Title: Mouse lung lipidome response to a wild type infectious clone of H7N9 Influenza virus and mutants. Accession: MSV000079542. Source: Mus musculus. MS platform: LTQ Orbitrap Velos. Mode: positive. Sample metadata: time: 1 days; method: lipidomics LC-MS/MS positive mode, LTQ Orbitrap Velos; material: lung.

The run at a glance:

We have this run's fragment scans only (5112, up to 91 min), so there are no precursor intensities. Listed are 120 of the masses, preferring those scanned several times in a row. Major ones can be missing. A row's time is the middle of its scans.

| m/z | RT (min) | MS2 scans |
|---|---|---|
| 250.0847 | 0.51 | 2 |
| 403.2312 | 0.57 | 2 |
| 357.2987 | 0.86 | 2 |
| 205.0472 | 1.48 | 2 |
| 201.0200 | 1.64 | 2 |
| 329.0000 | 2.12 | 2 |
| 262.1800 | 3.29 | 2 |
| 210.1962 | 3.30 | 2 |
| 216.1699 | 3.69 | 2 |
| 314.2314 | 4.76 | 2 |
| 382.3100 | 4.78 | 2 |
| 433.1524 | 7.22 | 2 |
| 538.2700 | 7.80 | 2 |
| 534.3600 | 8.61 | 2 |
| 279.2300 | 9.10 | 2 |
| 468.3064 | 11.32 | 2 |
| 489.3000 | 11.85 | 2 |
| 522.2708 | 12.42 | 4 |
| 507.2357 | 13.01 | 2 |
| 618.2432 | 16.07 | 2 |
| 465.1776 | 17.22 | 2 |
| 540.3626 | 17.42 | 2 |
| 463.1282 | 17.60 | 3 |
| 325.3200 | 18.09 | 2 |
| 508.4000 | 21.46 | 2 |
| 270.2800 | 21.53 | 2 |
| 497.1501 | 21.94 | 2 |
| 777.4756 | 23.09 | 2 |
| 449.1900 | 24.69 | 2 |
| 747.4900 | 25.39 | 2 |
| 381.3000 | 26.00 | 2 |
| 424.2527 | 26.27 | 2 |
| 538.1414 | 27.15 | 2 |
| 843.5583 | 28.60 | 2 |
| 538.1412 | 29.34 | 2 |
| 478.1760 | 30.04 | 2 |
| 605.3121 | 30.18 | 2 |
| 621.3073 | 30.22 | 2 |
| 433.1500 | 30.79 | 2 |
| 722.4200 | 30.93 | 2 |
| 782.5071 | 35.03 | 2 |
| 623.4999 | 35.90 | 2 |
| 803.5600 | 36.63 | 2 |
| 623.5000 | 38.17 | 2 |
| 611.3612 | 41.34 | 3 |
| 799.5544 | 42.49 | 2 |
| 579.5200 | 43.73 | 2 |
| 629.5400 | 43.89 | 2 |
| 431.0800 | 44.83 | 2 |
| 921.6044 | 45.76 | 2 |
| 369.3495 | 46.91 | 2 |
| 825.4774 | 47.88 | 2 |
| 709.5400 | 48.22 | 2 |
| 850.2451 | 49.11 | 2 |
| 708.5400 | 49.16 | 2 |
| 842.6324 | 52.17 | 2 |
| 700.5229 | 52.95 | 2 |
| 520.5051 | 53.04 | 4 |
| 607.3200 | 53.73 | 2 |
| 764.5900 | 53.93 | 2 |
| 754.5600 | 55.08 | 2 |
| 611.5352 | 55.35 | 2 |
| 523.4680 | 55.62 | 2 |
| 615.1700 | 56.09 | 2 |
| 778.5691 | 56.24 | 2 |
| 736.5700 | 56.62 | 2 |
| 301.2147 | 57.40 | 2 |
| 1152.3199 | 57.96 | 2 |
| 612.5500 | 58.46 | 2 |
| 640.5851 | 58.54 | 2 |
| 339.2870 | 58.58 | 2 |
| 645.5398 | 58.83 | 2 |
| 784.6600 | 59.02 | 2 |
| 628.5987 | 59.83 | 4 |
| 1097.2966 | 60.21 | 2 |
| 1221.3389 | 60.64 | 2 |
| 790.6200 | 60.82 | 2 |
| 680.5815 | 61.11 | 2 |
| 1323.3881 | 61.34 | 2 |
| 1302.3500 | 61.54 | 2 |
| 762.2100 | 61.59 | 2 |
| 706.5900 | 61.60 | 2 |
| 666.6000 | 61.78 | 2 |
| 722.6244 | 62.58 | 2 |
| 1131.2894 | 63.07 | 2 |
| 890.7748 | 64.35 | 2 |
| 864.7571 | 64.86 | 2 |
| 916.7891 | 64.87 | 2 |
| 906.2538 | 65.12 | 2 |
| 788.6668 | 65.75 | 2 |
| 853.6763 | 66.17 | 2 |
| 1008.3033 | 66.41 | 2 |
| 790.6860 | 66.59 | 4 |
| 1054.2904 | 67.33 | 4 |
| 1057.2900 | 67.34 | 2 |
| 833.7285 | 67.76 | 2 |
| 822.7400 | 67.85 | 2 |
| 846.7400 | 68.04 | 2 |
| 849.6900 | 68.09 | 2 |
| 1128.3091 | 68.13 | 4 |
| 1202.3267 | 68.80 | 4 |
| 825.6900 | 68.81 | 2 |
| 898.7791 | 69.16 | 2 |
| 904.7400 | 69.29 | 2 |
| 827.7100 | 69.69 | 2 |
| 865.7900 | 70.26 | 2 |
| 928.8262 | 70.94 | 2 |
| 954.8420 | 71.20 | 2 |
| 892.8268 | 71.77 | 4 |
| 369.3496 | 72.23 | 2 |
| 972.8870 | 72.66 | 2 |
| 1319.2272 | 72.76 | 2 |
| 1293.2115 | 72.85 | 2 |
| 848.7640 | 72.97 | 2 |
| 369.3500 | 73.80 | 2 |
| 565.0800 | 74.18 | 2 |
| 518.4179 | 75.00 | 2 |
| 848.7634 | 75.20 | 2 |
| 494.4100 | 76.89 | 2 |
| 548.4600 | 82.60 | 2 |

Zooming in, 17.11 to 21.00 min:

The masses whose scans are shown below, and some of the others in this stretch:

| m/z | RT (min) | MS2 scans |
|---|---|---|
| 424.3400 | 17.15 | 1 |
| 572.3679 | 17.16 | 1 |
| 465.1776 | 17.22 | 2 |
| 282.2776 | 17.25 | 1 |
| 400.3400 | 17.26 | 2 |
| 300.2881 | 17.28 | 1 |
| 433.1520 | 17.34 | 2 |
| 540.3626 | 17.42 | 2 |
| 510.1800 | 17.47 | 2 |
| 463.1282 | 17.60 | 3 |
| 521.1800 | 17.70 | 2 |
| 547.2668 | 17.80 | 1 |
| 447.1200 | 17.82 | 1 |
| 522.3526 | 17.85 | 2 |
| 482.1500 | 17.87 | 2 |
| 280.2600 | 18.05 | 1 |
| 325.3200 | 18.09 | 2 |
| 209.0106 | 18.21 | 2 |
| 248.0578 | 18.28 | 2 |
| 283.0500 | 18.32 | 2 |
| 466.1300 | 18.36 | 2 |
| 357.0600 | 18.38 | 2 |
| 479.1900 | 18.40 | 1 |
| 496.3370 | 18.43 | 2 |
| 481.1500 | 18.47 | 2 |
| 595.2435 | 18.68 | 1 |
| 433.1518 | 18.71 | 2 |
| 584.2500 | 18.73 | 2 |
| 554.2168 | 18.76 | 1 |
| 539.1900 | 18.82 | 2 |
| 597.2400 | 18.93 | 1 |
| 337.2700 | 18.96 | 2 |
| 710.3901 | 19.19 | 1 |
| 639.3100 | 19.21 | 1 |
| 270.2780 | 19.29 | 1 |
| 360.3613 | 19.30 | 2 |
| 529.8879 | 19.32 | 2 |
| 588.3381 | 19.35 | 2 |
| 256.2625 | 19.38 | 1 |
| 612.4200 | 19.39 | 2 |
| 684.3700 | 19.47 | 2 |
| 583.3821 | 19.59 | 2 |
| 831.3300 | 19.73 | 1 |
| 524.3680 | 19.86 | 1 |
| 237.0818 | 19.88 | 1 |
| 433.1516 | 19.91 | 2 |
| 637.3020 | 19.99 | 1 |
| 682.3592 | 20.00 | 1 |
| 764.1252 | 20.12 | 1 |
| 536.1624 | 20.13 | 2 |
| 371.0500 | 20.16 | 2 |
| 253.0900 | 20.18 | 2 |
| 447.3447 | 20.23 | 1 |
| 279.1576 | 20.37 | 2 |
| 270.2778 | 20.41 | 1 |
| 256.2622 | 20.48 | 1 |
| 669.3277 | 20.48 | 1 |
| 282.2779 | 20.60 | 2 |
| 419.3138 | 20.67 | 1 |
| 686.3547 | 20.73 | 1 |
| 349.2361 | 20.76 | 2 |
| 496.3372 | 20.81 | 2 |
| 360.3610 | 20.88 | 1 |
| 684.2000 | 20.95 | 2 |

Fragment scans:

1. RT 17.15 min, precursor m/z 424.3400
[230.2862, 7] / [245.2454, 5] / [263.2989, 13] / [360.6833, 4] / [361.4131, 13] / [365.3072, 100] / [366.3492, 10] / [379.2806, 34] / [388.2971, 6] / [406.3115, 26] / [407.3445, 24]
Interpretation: Tentative composition C25H46NO4+.

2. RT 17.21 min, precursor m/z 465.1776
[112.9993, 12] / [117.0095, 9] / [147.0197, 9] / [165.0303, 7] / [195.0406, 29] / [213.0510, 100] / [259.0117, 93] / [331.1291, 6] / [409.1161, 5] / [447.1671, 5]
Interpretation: Formula candidates: C20H35O8P2+ 0.65. If right, neutral C20H34O8P2, [M+H]+. Assuming C20H35O8P2+: fragments: 447.1671 C20H33O7P2+, 409.1161 C16H27O8P2+, 259.0117 C6H13O7P2+, 195.0406 C6H12O5P+, 165.0303 C5H10O4P+, 147.0197 C5H8O3P+, 112.9993 CH6O4P+.

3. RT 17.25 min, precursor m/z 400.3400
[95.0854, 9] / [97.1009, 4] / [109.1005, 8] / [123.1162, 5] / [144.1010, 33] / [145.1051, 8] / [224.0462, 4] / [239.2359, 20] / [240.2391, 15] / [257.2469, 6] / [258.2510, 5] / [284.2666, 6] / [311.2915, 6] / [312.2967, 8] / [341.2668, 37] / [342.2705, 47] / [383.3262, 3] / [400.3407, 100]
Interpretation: Ion formula C23H46NO4+; adduct and structure open. Confidence 1.00. Class: Fatty Acyls.
Assigned peaks: 95.0854 C7H11+ | 97.1009 C7H13+ | 109.1005 C8H13+ | 123.1162 C9H15+ | 144.1010 C7H14NO2+ | 239.2359 C16H31O+ (loss of C7H15NO3) | 257.2469 C16H33O2+ (loss of C7H13NO2) | 341.2668 C20H37O4+ (loss of C3H9N) | 400.3407 C23H46NO4+ (precursor)

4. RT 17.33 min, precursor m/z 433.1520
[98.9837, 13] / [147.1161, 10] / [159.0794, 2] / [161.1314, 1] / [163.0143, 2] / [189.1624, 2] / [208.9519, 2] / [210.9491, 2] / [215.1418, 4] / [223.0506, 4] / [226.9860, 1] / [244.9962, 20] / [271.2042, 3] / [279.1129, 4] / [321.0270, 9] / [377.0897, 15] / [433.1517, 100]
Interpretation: Losses from the precursor: C4H8 to 377.0897. Low-mass fragments fit 161.1314 C12H17+, 147.1161 C11H15+.

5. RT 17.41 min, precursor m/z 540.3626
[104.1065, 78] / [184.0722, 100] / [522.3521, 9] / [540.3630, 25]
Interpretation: C26H55NO8P+; most likely C26H54NO8P as [M+H]+. No structure assigned. Confidence 0.90.
Assigned peaks: 104.1065 C5H14NO+ | 184.0722 C5H15NO4P+ | 522.3521 C26H53NO7P+ (loss of H2O) | 540.3630 C26H55NO8P+ (precursor)

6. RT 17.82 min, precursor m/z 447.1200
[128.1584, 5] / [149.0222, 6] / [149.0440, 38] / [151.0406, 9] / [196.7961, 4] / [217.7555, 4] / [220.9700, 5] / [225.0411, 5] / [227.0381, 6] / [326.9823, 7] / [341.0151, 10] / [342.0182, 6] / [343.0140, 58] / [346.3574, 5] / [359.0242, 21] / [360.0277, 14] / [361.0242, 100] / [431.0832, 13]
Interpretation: Formula candidates: C21H23N2O7S+ 0.38.

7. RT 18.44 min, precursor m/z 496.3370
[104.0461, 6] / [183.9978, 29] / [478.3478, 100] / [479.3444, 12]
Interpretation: Ion formula C24H51NO7P+; adduct and structure open. A better scan would help confirm this. Some main peaks are unassigned, so the spectrum may be mixed.

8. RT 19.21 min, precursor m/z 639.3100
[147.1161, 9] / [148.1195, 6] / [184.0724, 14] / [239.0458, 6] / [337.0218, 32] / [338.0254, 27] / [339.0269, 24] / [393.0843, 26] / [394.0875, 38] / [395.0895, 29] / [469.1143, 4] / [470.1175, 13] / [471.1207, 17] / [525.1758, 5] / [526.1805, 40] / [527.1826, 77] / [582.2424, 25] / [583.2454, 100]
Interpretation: Low-mass fragments fit 147.1161 C11H15+.

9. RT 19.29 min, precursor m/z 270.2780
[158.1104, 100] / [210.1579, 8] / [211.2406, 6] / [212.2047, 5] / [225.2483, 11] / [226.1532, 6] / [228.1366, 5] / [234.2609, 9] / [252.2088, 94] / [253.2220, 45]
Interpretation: Tentative composition C17H36NO+. Some main peaks are unassigned, so the spectrum may be mixed.

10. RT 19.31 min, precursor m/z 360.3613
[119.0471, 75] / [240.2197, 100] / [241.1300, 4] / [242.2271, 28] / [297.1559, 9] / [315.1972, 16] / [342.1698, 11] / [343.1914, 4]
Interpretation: Ion formula C25H46N+; adduct and structure open. A better scan would help confirm this. Some main peaks are unassigned, so the spectrum may be mixed.

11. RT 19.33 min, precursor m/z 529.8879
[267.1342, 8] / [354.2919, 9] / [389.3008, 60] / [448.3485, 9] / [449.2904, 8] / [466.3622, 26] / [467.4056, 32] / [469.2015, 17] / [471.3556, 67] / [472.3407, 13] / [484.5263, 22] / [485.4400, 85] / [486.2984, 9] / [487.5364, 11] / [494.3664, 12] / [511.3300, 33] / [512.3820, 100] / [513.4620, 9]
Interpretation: Reads as inorganic or metal-containing ion. A better scan would help confirm this. Confidence 0.78.

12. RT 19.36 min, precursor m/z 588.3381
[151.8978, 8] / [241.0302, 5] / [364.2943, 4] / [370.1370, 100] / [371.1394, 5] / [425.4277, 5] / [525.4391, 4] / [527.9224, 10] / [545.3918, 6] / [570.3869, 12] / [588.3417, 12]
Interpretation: Likely CC(C)(C)c1cc(Cn2c(=O)[nH]c(=O)n(Cc3cc(C(C)(C)C)c(O)c(C(C)(C)C)c3)c2=O)cc(C(C)(C)C)c1O (C33H47N3O5, [M+Na]+). A better scan would help confirm this. Confidence 0.71.
Structure candidates for C33H47N3O5 [M+Na]+, most likely first: CC(C)(C)c1cc(Cn2c(=O)[nH]c(=O)n(Cc3cc(C(C)(C)C)c(O)c(C(C)(C)C)c3)c2=O)cc(C(C)(C)C)c1O (0.71) | something else (0.29)

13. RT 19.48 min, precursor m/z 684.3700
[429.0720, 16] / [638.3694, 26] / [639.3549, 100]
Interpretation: Reads as siloxane background ion. A better scan would help confirm this. Confidence 0.93.

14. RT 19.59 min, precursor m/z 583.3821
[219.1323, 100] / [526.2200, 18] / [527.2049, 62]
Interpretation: Tentative composition C33H51N4O5+. This ion alone may not settle the call. Confidence 0.60.
Assigned peaks: 219.1323 C9H19N2O4+

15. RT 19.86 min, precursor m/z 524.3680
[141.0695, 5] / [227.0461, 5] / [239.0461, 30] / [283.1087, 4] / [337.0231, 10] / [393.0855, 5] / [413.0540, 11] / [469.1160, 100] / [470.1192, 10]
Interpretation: Ion formula C26H55NO7P+; adduct and structure open. Some main peaks are unassigned, so the spectrum may be mixed.

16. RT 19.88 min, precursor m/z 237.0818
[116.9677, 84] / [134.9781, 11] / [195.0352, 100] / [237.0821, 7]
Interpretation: Reads as inorganic or metal-containing ion. Confidence 0.93.

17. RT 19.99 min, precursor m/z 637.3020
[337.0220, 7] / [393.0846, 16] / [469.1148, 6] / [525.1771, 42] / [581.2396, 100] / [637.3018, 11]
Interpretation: Losses from the precursor: C4H8 to 581.2396. Formula candidates: C27H50NaO15+ 0.36.

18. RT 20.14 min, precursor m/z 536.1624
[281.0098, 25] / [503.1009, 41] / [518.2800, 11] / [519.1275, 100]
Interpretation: Reads as siloxane background ion. A better scan would help confirm this. Confidence 0.93.

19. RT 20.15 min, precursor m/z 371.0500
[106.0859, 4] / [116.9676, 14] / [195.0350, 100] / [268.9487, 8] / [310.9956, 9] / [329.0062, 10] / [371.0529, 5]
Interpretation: Reads as metal adduct ion. A better scan would help confirm this. Confidence 0.69.

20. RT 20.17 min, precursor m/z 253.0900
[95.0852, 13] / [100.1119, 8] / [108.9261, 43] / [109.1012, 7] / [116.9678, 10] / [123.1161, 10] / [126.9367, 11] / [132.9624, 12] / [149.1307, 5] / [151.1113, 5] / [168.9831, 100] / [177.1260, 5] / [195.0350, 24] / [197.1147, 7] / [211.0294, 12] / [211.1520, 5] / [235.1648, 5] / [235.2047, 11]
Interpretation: Low-mass fragments fit 123.1161 C9H15+, 109.1012 C8H13+, 95.0852 C7H11+.

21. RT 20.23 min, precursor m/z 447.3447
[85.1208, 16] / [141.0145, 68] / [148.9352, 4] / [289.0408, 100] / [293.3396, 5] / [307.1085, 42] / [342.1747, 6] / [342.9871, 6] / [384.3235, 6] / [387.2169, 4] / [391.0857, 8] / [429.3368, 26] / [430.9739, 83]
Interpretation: Tentative composition C28H47O4+. Some main peaks are unassigned, so the spectrum may be mixed.

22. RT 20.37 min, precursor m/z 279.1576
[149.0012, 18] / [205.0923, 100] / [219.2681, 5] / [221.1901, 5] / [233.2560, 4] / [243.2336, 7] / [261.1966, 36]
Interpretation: Tentative composition C16H23O4+. Some main peaks are unassigned, so the spectrum may be mixed.

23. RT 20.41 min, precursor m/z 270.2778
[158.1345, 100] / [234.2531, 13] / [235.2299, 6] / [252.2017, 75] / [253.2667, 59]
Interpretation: Tentative composition C17H36NO+. Some main peaks are unassigned, so the spectrum may be mixed.

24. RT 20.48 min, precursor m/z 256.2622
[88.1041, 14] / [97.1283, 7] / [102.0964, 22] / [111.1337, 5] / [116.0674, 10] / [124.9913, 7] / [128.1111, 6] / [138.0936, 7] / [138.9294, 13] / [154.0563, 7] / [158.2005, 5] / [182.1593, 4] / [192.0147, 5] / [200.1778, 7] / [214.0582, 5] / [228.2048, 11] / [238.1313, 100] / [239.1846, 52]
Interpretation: Tentative composition C16H34NO+. Some main peaks are unassigned, so the spectrum may be mixed.

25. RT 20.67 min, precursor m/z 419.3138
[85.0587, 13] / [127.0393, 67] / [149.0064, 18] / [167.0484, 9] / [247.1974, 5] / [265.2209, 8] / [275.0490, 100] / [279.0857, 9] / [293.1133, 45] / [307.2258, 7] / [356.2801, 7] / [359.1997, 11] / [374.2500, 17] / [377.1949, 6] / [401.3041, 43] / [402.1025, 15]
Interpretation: Tentative composition C26H43O4+. Some main peaks are unassigned, so the spectrum may be mixed.

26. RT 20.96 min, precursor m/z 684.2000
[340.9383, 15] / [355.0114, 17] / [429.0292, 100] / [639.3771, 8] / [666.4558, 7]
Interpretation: Reads as siloxane background ion. A better scan would help confirm this. Confidence 0.93.

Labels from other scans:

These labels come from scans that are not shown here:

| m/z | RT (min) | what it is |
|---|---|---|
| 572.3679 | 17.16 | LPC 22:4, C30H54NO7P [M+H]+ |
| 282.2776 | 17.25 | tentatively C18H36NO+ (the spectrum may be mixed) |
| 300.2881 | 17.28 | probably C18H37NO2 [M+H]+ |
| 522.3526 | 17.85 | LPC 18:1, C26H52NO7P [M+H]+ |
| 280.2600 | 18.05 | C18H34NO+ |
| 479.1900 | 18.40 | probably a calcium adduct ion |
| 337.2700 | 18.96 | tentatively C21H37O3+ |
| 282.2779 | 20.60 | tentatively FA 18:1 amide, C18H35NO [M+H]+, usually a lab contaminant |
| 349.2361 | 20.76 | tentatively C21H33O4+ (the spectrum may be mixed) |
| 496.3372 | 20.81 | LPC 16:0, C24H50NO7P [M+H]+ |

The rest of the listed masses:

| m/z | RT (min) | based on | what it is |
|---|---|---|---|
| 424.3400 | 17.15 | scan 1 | tentatively C25H46NO4+ |
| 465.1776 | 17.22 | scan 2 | not assigned |
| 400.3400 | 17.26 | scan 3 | C23H46NO4+ |
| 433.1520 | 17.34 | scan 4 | not assigned |
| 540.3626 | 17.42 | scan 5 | probably C26H54NO8P [M+H]+ |
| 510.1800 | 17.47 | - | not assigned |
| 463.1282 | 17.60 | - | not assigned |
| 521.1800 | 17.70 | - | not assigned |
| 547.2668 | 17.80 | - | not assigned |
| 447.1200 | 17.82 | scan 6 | not assigned |
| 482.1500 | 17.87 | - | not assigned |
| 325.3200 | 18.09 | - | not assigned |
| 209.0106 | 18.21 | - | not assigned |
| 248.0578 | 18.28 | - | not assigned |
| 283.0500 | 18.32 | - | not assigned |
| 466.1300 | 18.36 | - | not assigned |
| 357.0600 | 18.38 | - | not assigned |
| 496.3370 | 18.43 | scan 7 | probably C24H51NO7P+ (the spectrum may be mixed) |
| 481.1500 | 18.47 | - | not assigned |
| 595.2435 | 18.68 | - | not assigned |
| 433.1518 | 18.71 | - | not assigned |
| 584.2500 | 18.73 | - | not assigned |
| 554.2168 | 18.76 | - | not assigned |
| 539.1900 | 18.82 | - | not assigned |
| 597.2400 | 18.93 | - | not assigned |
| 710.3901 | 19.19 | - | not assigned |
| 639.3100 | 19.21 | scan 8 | not assigned |
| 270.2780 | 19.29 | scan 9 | tentatively C17H36NO+ (the spectrum may be mixed) |
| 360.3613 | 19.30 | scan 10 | probably C25H46N+ (the spectrum may be mixed) |
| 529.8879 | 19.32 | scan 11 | probably an inorganic or metal-containing ion |
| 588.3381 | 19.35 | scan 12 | likely CC(C)(C)c1cc(Cn2c(=O)[nH]c(=O)n(Cc3cc(C(C)(C)C)c(O)c(C(C)(C)C)c3)c2=O)cc(C(C)(C)C)c1O, C33H47N3O5 [M+Na]+, usually a lab contaminant |
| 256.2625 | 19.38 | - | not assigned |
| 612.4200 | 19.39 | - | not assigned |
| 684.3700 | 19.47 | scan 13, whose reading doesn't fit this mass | not assigned |
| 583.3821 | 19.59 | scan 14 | tentatively C33H51N4O5+ |
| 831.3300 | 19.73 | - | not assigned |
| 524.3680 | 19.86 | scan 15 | probably C26H55NO7P+ (the spectrum may be mixed) |
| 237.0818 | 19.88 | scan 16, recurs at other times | probably an inorganic or metal-containing ion (perhaps background, or a peak's tail) |
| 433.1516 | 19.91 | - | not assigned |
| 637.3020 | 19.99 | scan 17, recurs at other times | not assigned (perhaps background, or a peak's tail) |
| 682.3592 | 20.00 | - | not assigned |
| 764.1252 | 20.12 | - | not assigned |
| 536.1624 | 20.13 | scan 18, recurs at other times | probably a siloxane background ion (perhaps background, or a peak's tail) |
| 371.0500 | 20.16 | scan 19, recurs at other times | probably a metal adduct ion (perhaps background, or a peak's tail) |
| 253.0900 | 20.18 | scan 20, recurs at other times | not assigned (perhaps background, or a peak's tail) |
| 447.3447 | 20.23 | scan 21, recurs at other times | tentatively C28H47O4+ (the spectrum may be mixed) (perhaps background, or a peak's tail) |
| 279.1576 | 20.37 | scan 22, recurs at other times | tentatively C16H23O4+ (the spectrum may be mixed) (perhaps background, or a peak's tail) |
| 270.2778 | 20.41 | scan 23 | tentatively C17H36NO+ (the spectrum may be mixed) |
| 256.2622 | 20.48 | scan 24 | tentatively C16H34NO+ (the spectrum may be mixed) |
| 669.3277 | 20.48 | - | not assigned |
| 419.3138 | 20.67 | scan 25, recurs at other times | tentatively C26H43O4+ (the spectrum may be mixed) (perhaps background, or a peak's tail) |
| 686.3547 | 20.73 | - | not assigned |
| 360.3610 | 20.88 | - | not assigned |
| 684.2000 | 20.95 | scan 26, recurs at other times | probably a siloxane background ion (perhaps background, or a peak's tail) |